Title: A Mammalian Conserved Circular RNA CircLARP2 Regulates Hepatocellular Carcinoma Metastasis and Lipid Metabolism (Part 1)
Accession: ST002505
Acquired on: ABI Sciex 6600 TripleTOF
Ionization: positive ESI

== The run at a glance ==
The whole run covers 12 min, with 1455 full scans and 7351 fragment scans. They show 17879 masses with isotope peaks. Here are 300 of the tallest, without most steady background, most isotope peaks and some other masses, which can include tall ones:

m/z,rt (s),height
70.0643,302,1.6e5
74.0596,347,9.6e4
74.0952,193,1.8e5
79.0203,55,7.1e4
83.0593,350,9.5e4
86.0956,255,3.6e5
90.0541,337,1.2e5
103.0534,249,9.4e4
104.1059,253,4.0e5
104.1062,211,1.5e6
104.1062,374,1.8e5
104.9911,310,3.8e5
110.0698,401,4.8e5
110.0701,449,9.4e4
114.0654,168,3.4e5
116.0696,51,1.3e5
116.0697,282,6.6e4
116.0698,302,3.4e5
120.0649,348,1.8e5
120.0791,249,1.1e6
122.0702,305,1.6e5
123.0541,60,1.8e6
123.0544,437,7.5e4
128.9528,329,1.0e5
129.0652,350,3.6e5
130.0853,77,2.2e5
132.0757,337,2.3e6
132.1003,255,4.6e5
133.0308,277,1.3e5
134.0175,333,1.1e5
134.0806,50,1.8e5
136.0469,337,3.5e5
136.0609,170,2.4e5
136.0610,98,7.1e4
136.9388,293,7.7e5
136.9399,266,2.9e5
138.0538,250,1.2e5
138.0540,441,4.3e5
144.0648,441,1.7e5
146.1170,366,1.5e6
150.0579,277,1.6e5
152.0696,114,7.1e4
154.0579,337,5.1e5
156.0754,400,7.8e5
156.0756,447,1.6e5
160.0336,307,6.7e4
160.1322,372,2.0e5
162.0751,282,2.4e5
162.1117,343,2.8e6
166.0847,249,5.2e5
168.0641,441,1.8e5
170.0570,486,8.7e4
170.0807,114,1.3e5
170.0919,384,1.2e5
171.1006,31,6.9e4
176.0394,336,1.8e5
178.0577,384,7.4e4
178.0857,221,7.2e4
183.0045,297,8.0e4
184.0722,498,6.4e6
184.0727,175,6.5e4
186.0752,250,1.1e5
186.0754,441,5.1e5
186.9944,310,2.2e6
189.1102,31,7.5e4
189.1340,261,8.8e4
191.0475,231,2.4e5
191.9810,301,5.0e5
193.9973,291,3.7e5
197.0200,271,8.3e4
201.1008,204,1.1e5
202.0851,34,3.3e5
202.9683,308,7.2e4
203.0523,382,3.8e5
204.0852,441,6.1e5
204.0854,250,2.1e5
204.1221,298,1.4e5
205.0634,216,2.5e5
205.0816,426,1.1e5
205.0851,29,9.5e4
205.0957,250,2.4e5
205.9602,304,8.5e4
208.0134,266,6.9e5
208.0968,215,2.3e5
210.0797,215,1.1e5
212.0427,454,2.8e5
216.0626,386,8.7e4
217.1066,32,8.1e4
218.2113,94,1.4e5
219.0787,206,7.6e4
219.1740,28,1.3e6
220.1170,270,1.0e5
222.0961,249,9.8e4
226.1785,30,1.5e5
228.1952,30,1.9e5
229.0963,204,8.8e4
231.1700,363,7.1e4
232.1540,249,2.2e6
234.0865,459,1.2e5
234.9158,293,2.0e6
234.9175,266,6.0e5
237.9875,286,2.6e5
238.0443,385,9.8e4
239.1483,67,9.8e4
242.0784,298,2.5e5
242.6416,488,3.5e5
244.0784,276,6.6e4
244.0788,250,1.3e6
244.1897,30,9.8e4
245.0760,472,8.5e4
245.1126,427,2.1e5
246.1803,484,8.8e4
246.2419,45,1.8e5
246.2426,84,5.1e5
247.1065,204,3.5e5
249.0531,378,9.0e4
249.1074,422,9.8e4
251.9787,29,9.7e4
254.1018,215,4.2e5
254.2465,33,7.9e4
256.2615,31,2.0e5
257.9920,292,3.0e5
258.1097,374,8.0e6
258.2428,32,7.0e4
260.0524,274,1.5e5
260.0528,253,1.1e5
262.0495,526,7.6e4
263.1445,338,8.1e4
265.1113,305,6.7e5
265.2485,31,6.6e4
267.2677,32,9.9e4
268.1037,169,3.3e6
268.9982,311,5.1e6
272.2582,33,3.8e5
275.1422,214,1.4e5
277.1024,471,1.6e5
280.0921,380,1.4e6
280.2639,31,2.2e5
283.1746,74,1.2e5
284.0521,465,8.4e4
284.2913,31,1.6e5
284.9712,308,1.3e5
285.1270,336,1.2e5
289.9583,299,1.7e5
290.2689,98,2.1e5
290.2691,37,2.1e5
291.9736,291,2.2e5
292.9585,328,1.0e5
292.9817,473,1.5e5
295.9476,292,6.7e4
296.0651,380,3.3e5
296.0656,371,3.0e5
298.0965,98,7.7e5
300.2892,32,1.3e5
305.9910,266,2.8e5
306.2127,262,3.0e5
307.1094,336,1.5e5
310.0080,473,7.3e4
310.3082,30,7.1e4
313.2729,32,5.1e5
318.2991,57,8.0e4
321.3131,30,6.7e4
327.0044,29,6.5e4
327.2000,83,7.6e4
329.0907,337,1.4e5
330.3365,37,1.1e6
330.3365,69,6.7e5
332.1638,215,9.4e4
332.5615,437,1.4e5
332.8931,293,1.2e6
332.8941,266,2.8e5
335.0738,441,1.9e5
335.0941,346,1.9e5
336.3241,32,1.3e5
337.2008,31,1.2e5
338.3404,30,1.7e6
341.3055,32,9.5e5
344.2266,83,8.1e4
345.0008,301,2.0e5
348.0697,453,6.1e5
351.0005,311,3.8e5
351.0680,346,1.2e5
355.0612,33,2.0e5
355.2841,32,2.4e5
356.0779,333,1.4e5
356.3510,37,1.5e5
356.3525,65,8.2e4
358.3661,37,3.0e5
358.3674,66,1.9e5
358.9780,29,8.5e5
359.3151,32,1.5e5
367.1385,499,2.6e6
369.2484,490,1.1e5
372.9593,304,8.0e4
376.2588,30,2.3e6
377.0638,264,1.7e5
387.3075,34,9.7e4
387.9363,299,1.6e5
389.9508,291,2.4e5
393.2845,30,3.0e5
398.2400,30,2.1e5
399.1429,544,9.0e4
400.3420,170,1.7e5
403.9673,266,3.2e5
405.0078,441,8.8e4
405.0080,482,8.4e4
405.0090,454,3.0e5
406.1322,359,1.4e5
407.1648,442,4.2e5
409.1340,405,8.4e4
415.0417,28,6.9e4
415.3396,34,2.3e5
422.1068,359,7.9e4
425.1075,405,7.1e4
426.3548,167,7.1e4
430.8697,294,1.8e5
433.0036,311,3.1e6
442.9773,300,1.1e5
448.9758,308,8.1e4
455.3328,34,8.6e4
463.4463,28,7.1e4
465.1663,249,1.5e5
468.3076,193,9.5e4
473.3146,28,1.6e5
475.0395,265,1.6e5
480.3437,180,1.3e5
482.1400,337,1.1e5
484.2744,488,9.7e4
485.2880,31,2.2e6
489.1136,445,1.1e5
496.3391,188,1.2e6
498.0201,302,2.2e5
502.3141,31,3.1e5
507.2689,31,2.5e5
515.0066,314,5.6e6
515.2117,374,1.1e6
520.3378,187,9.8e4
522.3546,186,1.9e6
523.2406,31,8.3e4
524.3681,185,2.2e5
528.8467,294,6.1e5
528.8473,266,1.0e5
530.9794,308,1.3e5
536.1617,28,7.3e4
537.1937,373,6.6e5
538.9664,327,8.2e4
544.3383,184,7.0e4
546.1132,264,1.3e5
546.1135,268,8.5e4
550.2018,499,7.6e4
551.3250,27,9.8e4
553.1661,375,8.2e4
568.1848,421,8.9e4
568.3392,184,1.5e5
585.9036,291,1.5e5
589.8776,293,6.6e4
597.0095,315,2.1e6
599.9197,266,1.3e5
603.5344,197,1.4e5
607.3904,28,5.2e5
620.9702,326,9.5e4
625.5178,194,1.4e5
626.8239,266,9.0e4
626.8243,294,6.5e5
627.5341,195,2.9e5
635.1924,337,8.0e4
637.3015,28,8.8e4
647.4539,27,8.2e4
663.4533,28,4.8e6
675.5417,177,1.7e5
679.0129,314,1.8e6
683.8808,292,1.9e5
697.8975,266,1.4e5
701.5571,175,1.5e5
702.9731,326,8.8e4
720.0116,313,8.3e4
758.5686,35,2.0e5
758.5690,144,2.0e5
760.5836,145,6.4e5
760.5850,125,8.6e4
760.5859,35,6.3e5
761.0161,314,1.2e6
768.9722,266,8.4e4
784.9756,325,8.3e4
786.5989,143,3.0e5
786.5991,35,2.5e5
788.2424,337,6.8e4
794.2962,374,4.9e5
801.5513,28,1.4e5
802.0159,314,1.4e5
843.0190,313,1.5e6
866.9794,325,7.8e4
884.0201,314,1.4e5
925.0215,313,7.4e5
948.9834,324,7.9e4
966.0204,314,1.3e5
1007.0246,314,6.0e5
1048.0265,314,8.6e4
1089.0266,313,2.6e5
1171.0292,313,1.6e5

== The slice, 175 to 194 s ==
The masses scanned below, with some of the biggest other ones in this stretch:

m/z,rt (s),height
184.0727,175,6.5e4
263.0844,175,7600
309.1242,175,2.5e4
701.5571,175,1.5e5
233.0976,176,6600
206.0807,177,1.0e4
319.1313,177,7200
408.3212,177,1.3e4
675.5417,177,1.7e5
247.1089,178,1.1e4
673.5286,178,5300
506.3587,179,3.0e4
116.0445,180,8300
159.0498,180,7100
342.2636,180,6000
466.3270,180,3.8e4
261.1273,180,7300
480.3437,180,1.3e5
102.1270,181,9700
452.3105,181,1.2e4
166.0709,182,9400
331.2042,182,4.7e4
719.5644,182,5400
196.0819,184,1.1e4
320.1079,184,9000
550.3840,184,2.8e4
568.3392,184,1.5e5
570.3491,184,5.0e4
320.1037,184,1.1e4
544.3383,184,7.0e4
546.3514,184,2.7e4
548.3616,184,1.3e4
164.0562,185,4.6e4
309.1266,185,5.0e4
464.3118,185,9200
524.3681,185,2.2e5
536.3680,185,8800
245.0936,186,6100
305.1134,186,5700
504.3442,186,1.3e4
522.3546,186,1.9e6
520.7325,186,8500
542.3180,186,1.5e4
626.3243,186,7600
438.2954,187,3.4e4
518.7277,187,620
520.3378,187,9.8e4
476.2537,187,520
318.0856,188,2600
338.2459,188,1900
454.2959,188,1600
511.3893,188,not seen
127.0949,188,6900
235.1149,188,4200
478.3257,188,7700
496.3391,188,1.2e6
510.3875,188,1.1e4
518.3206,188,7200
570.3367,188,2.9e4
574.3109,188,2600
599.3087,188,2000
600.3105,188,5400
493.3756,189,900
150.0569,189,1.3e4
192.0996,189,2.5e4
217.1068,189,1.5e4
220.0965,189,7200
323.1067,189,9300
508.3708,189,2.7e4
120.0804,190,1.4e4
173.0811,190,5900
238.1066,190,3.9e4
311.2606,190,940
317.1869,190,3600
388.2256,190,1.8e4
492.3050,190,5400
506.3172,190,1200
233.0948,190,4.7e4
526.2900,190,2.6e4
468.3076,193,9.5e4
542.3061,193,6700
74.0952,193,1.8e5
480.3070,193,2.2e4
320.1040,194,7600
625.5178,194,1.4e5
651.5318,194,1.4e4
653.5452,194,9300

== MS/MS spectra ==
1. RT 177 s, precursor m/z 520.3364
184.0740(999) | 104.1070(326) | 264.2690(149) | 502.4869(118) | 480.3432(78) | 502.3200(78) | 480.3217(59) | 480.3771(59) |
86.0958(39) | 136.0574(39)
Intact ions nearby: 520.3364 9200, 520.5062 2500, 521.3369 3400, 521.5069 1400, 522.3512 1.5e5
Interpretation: LPC 18:2, C26H50NO7P, [M+H]+; lysophosphatidylcholine by its class-specific fragments. The chain is known only by its carbons and double bonds.
Peak formulas, by exact mass: 264.2690 = C18H34N+ | 104.1070 = C5H14NO+

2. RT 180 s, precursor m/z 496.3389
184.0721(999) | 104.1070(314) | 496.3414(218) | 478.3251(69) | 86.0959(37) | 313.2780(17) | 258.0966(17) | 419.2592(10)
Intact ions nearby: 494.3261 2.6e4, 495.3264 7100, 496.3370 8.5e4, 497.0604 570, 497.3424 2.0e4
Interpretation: [M+H]+ of LPC 16:0, C24H50NO7P (rule-based lipid annotation).
Peak formulas, by exact mass: 496.3414 = C24H51NO7P+ precursor | 478.3251 = C24H49NO6P+ loss of H2O | 184.0721 = C5H15NO4P+ | 104.1070 = C5H14NO+

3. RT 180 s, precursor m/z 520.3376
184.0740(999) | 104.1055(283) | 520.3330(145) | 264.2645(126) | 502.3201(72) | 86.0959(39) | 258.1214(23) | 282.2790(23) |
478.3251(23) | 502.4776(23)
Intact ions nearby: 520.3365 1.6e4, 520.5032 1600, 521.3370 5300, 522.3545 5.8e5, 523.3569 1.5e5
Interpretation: Level 3: LPC 18:2 | C26H50NO7P | [M+H]+. The chain is known only by its carbons and double bonds.
Peak formulas, by exact mass: 520.3330 = C26H51NO7P+ precursor | 104.1055 = C5H14NO+

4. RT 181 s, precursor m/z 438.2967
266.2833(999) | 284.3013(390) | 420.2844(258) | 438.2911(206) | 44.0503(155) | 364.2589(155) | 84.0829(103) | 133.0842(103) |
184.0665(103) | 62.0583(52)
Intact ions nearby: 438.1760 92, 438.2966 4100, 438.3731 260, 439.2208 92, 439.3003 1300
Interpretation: Ion C21H45NO6P+, likely [M+H]+ of C21H44NO6P; structure open. Estimated probability 0.77.
Peak formulas, by exact mass: 420.2844 = C21H43NO5P+ loss of H2O | 364.2589 = C18H39NO4P+ loss of C3H6O2 | 266.2833 = C18H36N+ | 44.0503 = C2H6N+

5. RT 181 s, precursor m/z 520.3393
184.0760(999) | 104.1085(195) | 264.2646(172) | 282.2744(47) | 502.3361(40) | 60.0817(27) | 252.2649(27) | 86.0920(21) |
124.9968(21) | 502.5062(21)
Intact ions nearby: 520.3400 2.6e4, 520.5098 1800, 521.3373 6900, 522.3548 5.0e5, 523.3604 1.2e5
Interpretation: Ion C26H51NO7P+, likely [M+H]+ of C26H50NO7P; structure open. This scan alone may not settle the call. Estimated probability 0.71.
Peak formulas, by exact mass: 184.0760 = C12H10NO+

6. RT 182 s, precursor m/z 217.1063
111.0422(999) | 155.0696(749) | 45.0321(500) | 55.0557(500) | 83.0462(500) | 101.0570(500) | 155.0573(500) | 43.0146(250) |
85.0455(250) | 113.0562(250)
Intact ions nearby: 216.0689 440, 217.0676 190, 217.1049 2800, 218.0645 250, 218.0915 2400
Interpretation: Tentative composition C10H17O5+. This scan alone may not settle the call. Much of the strong signal is not assigned to this ion.

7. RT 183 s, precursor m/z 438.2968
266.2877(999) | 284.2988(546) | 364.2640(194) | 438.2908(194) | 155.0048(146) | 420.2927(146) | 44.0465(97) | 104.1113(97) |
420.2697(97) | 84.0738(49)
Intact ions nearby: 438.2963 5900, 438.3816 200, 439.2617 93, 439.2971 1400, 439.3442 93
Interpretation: Ion formula C21H45NO6P+; adduct and structure open. This scan alone may not settle the call.

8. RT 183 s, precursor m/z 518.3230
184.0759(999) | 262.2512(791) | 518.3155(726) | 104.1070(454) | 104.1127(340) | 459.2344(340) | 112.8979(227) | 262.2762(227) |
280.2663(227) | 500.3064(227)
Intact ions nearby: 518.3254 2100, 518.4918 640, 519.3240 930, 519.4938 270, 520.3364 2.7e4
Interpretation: Appears at about the same time as scan 2, and together they fit one molecule, C24H50NO7P, as [M+H]+ there and [M+Na]+ here. So this ion is probably C24H50NNaO7P+.
Peak formulas, by exact mass: 518.3155 = C24H50NNaO7P+ precursor | 500.3064 = C24H48NNaO6P+ loss of H2O | 184.0759 = C12H10NO+ | 104.1070 = C5H14NO+

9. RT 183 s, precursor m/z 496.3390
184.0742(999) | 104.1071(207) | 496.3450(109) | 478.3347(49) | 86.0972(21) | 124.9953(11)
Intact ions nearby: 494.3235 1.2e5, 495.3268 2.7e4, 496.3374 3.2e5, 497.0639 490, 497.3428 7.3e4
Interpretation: Fragments are those of a lysophosphatidylcholine. Mass fits LPC 16:0, C24H50NO7P, as [M+H]+. Branching and the place of the chain on the backbone are not determined.
Peak formulas, by exact mass: 104.1071 = C5H14NO+

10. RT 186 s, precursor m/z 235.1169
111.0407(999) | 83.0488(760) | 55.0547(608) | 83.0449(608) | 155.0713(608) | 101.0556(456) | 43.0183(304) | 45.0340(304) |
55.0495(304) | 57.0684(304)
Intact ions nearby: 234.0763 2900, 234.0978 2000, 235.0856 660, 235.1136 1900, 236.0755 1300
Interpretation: Tentative composition C10H19O6+. Much of the strong signal is not assigned to this ion.

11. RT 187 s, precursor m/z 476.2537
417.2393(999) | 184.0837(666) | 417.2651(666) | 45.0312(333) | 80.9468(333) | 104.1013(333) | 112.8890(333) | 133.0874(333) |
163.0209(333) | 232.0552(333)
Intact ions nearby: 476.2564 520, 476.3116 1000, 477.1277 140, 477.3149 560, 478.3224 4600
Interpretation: Ion formula C21H44KNO6P+; adduct and structure open. Another ion of the same compound would help confirm this. The spectrum may be mixed.

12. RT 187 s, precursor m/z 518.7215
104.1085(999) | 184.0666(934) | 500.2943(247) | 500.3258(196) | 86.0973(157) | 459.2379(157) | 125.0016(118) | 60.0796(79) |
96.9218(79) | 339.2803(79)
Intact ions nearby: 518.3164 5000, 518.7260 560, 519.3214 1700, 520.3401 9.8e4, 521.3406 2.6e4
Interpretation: Low-mass fragments fit 86.0973 C5H12N+, 60.0796 C3H10N+. No confident formula. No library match. The spectrum may be mixed.

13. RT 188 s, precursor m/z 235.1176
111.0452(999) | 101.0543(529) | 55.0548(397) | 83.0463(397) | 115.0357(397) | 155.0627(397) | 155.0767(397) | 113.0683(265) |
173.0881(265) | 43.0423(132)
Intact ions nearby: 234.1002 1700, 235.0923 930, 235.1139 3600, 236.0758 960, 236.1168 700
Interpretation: Ion formula C10H19O6+; adduct and structure open. This scan alone may not settle the call. Much of the strong signal is not assigned to this ion.

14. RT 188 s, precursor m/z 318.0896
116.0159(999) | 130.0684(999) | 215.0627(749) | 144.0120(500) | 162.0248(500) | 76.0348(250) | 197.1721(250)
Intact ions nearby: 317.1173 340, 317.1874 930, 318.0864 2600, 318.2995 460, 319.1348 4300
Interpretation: Tentative formulas, best first: C15H16N3O3S+ 0.55. If right, neutral C15H15N3O3S, [M+H]+. If C15H16N3O3S+: fragments: 215.0627 C12H11N2S+, 144.0120 C5H6NO2S+, 116.0159 C4H6NOS+. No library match.

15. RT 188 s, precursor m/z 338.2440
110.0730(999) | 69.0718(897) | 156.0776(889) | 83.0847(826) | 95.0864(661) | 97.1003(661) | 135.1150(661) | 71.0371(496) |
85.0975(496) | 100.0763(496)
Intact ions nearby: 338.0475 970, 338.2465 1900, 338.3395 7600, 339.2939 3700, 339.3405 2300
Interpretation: Low-mass fragments fit 97.1003 C7H13+, 95.0864 C7H11+, 83.0847 C6H11+. No confident formula. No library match. The spectrum may be mixed.

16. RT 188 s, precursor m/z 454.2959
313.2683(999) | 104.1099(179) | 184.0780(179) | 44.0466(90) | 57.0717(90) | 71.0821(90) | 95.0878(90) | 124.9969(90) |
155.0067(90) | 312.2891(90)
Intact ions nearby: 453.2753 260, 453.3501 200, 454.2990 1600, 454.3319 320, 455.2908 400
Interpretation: Ion formula C21H45NO7P+; adduct and structure open. This scan alone may not settle the call.

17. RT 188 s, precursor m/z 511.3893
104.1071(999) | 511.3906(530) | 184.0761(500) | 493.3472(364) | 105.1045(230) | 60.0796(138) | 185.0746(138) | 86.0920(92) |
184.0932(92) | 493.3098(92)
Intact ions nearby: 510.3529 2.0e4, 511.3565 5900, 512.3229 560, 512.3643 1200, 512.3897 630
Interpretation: Low-mass fragments fit 104.1071 C5H14NO+, 60.0796 C3H10N+. No confident formula. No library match.

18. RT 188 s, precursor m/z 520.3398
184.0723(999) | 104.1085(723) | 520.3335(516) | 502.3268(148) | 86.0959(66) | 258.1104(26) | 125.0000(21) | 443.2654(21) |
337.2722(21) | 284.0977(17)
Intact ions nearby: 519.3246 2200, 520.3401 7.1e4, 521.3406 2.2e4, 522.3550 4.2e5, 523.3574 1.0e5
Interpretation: Lipid LPC 18:2 (C26H50NO7P, [M+H]+), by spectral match. Compound class: lysophosphatidylcholine.
Peak formulas, by exact mass: 520.3335 = C26H51NO7P+ precursor | 502.3268 = C26H49NO6P+ loss of H2O | 337.2722 = C21H37O3+ | 184.0723 = C5H15NO4P+ | 86.0959 = C5H12N+

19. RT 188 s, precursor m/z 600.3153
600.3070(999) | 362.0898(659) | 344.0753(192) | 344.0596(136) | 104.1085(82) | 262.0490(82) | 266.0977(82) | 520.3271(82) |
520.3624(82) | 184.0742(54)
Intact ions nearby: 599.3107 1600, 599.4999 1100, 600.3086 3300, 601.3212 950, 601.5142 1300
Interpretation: Tentative formulas, best first: C28H51NNaO9S+ 0.19; C34H50NO4S2+ 0.09. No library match.

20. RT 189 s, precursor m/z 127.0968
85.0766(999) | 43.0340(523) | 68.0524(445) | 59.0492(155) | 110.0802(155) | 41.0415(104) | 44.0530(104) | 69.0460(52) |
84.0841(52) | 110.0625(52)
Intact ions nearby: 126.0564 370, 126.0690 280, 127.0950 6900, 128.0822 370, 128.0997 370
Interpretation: Ion formula C5H11N4+; adduct and structure open. This scan alone may not settle the call. Much of the strong signal is not assigned to this ion.

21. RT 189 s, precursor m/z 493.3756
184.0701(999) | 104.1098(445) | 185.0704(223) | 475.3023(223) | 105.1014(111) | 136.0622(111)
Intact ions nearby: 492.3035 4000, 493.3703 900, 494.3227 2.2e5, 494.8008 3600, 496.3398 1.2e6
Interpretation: Tentative composition C25H54N2O5P+. This scan alone may not settle the call. Much of the strong signal is not assigned to this ion.

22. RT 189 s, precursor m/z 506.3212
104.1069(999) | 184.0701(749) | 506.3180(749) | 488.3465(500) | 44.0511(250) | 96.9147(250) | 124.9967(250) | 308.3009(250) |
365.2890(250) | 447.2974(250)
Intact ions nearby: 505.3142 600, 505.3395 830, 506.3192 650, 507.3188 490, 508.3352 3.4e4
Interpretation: Tentative composition C25H49NO7P+. The spectrum may be mixed.

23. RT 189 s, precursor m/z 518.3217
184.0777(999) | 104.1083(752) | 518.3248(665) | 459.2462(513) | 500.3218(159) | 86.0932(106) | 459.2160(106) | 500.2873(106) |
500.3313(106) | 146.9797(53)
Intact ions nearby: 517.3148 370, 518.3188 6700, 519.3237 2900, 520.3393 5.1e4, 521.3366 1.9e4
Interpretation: Appears at about the same time as scan 2, and together they fit one molecule, C24H50NO7P, as [M+H]+ there and [M+Na]+ here. From this scan alone: Tentative composition C26H49NO7P+. This scan alone may not settle the call.

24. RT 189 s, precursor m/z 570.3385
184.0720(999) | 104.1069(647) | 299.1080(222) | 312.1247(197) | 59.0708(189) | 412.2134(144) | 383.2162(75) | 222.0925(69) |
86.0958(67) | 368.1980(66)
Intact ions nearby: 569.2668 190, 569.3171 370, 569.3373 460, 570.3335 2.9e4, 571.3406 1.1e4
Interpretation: Low-mass fragments fit 104.1069 C5H14NO+, 86.0958 C5H12N+. No confident formula. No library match.

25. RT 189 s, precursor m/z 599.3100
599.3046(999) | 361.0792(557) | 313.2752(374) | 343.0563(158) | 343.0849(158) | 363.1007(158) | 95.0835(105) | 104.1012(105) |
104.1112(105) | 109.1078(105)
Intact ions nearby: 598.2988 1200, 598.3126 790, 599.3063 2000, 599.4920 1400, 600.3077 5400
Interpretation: No confident formula. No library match.

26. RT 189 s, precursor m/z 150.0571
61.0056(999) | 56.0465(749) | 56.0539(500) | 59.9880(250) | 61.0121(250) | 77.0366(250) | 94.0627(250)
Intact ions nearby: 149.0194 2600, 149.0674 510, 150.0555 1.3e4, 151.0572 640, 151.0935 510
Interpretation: Ion formula C5H12NO2S+; adduct and structure open. This scan alone may not settle the call. Much of the strong signal is not assigned to this ion.

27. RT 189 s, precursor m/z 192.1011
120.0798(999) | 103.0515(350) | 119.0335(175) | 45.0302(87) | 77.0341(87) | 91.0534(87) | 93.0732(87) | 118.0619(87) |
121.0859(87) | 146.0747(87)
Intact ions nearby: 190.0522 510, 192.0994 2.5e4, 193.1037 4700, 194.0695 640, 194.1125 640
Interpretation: Tentative composition C11H14NO2+. This scan alone may not settle the call. Estimated probability 0.74.
Peak formulas, by exact mass: 120.0798 = C8H10N+ loss of C3H4O2 | 91.0534 = C7H7+

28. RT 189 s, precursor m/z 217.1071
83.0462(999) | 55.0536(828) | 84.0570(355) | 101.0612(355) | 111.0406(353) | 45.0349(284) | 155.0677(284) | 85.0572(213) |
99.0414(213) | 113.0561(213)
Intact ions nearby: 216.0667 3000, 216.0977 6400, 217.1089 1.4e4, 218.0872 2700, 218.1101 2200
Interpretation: Tentative composition C10H17O5+. Much of the strong signal is not assigned to this ion.

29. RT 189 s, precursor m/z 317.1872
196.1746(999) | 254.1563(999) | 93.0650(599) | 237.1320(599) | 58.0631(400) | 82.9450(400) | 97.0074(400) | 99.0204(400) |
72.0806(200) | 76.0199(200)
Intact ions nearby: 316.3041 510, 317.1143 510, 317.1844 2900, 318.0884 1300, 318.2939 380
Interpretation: Low-mass fragments fit 72.0806 C4H10N+. No confident formula. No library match.

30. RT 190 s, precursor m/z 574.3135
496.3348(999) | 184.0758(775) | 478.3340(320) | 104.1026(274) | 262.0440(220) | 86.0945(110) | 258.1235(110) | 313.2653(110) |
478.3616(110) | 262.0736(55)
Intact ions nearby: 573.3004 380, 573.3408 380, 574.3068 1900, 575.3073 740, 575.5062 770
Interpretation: Tentative composition C28H49NO9P+.

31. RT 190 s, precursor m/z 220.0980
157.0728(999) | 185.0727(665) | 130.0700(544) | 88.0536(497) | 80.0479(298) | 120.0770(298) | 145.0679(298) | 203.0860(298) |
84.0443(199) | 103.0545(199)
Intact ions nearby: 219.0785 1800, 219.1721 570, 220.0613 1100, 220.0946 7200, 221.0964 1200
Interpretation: Tentative composition C12H14NO3+. Another ion of the same compound would help confirm this. Much of the strong signal is not assigned to this ion.

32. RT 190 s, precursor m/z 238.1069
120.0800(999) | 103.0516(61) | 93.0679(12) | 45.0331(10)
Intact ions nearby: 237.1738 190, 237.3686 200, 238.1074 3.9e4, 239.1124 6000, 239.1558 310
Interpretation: Ion C12H16NO4+, likely [M+H]+ of C12H15NO4; structure open. Estimated probability 0.99. Likely class: Carboxylic acids and derivatives.
Structure candidates for C12H15NO4 [M+H]+, most likely first: N-lactoyl-phenylalanine, CC(O)C(=O)NC(Cc1ccccc1)C(=O)O, p=0.06 | 2-[(2S)-2-amino-3-phenylpropanoyl]oxypropanoic acid, CC(OC(=O)C(N)Cc1ccccc1)C(=O)O, p=0.04 | other, p=0.90
Peak formulas, by exact mass: 120.0800 = C8H10N+

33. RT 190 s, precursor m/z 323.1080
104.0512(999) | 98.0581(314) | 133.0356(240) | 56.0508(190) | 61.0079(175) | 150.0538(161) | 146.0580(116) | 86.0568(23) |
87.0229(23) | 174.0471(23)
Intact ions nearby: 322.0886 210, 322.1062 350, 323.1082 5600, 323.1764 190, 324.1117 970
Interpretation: Likely CSCCC(NC(=O)C(CCSC)NC(C)=O)C(=O)O or a close isomer (C12H22N2O4S2, [M+H]+). Estimated probability 0.77. Likely class: Carboxylic acids and derivatives.
Peak formulas, by exact mass: 150.0538 = C8H8NO2+ | 104.0512 = C4H10NS+ | 56.0508 = C3H6N+

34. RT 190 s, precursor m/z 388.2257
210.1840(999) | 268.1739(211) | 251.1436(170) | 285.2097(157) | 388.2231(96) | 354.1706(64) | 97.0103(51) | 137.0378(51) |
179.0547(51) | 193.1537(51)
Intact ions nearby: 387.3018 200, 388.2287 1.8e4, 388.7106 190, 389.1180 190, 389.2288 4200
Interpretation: Tentative formulas, best first: C18H34N3O4S+ 0.18. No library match.

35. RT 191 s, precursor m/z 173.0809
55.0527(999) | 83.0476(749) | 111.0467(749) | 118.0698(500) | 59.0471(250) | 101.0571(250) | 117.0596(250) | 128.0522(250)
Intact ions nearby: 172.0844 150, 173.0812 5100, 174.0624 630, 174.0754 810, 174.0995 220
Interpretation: Tentative composition C8H13O4+. Much of the strong signal is not assigned to this ion.

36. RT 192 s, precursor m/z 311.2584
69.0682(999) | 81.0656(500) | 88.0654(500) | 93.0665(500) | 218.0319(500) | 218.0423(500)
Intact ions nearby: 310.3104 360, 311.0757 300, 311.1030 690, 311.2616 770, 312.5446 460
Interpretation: Tentative composition C19H35O3+. May be an in-source fragment. Much of the strong signal is not assigned to this ion.

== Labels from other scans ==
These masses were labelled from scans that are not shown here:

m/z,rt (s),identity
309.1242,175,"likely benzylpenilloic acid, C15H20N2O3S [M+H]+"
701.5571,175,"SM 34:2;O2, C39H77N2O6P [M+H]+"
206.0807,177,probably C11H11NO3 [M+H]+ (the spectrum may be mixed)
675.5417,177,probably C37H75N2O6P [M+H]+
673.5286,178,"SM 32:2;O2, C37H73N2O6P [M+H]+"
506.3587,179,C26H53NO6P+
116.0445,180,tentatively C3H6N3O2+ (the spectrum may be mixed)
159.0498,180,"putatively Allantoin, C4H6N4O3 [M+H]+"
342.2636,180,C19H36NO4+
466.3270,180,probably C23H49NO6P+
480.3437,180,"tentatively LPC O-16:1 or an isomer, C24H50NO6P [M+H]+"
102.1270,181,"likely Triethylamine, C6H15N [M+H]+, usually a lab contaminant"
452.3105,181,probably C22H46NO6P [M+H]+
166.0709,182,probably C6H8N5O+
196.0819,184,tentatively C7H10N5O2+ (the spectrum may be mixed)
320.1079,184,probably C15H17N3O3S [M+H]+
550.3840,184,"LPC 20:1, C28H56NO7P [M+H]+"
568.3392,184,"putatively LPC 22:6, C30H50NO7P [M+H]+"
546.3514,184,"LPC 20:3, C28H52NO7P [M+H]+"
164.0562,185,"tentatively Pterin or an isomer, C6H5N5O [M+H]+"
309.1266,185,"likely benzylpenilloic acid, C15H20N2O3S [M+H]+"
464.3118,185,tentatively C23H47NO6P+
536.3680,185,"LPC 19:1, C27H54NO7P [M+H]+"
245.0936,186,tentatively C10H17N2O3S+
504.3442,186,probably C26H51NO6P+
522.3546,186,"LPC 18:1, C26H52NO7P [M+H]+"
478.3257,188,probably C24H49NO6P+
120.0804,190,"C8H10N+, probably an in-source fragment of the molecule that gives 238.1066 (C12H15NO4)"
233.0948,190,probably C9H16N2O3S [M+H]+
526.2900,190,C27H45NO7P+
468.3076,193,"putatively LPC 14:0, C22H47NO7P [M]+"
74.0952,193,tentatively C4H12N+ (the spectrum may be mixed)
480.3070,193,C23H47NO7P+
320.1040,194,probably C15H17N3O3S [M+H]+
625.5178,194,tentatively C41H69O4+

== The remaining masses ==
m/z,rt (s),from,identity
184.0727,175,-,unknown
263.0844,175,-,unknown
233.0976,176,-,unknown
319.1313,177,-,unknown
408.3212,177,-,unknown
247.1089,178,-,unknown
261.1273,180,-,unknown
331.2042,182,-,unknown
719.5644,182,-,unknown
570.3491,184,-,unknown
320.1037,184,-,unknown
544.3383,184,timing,probably [M+Na]+ of the molecule that gives 522.3546 (LPC 18:1)
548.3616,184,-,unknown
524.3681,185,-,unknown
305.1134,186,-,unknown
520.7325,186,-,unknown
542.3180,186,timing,probably [M+Na]+ of the molecule that gives 520.3378 (LPC 18:2)
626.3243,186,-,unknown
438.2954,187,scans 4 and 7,probably C21H44NO6P [M+H]+
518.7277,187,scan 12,unknown
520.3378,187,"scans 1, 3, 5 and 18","LPC 18:2, C26H50NO7P [M+H]+"
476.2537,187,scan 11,probably C21H44KNO6P+ (the spectrum may be mixed)
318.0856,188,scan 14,unknown
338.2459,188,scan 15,unknown
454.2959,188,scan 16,probably C21H45NO7P+
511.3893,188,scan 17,unknown
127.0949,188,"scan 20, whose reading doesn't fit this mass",unknown
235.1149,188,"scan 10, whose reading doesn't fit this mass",unknown
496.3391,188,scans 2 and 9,"LPC 16:0, C24H50NO7P [M+H]+"
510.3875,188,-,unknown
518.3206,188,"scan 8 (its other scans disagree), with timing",probably [M+Na]+ of the molecule that gives 496.3391 (LPC 16:0)
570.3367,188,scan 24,unknown
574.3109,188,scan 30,tentatively C28H49NO9P+
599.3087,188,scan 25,unknown
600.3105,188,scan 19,unknown
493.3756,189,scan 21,tentatively C25H54N2O5P+ (the spectrum may be mixed)
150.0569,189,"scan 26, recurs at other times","probably C5H12NO2S+ (the spectrum may be mixed) (perhaps background, or a peak's tail)"
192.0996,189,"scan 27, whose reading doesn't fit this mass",unknown
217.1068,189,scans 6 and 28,tentatively C10H17O5+ (the spectrum may be mixed)
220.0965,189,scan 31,tentatively C12H14NO3+ (the spectrum may be mixed)
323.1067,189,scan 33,"likely CSCCC(NC(=O)C(CCSC)NC(C)=O)C(=O)O or an isomer, C12H22N2O4S2 [M+H]+"
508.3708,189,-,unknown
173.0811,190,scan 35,tentatively C8H13O4+ (the spectrum may be mixed)
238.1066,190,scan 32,probably C12H15NO4 [M+H]+
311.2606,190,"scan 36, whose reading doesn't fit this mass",unknown
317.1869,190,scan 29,unknown
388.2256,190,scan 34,unknown
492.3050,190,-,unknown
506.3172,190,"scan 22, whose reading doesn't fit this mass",unknown
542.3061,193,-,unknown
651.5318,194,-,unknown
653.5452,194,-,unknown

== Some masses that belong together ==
- At 186 s, 2 masses probably come from one molecule, LPC 18:1 (C26H52NO7P): 522.3546 [M+H]+ and 544.3383 [M+Na]+.
- At 187 s, 2 masses probably come from one molecule, LPC 18:2 (C26H50NO7P): 520.3378 [M+H]+ and 542.3180 [M+Na]+.
- At 188 s, 2 masses probably come from one molecule, LPC 16:0 (C24H50NO7P): 496.3391 [M+H]+ and 518.3206 [M+Na]+.
- At 190 s, 2 masses probably come from one molecule, C12H15NO4: 238.1066 [M+H]+ and 120.0804 fragment.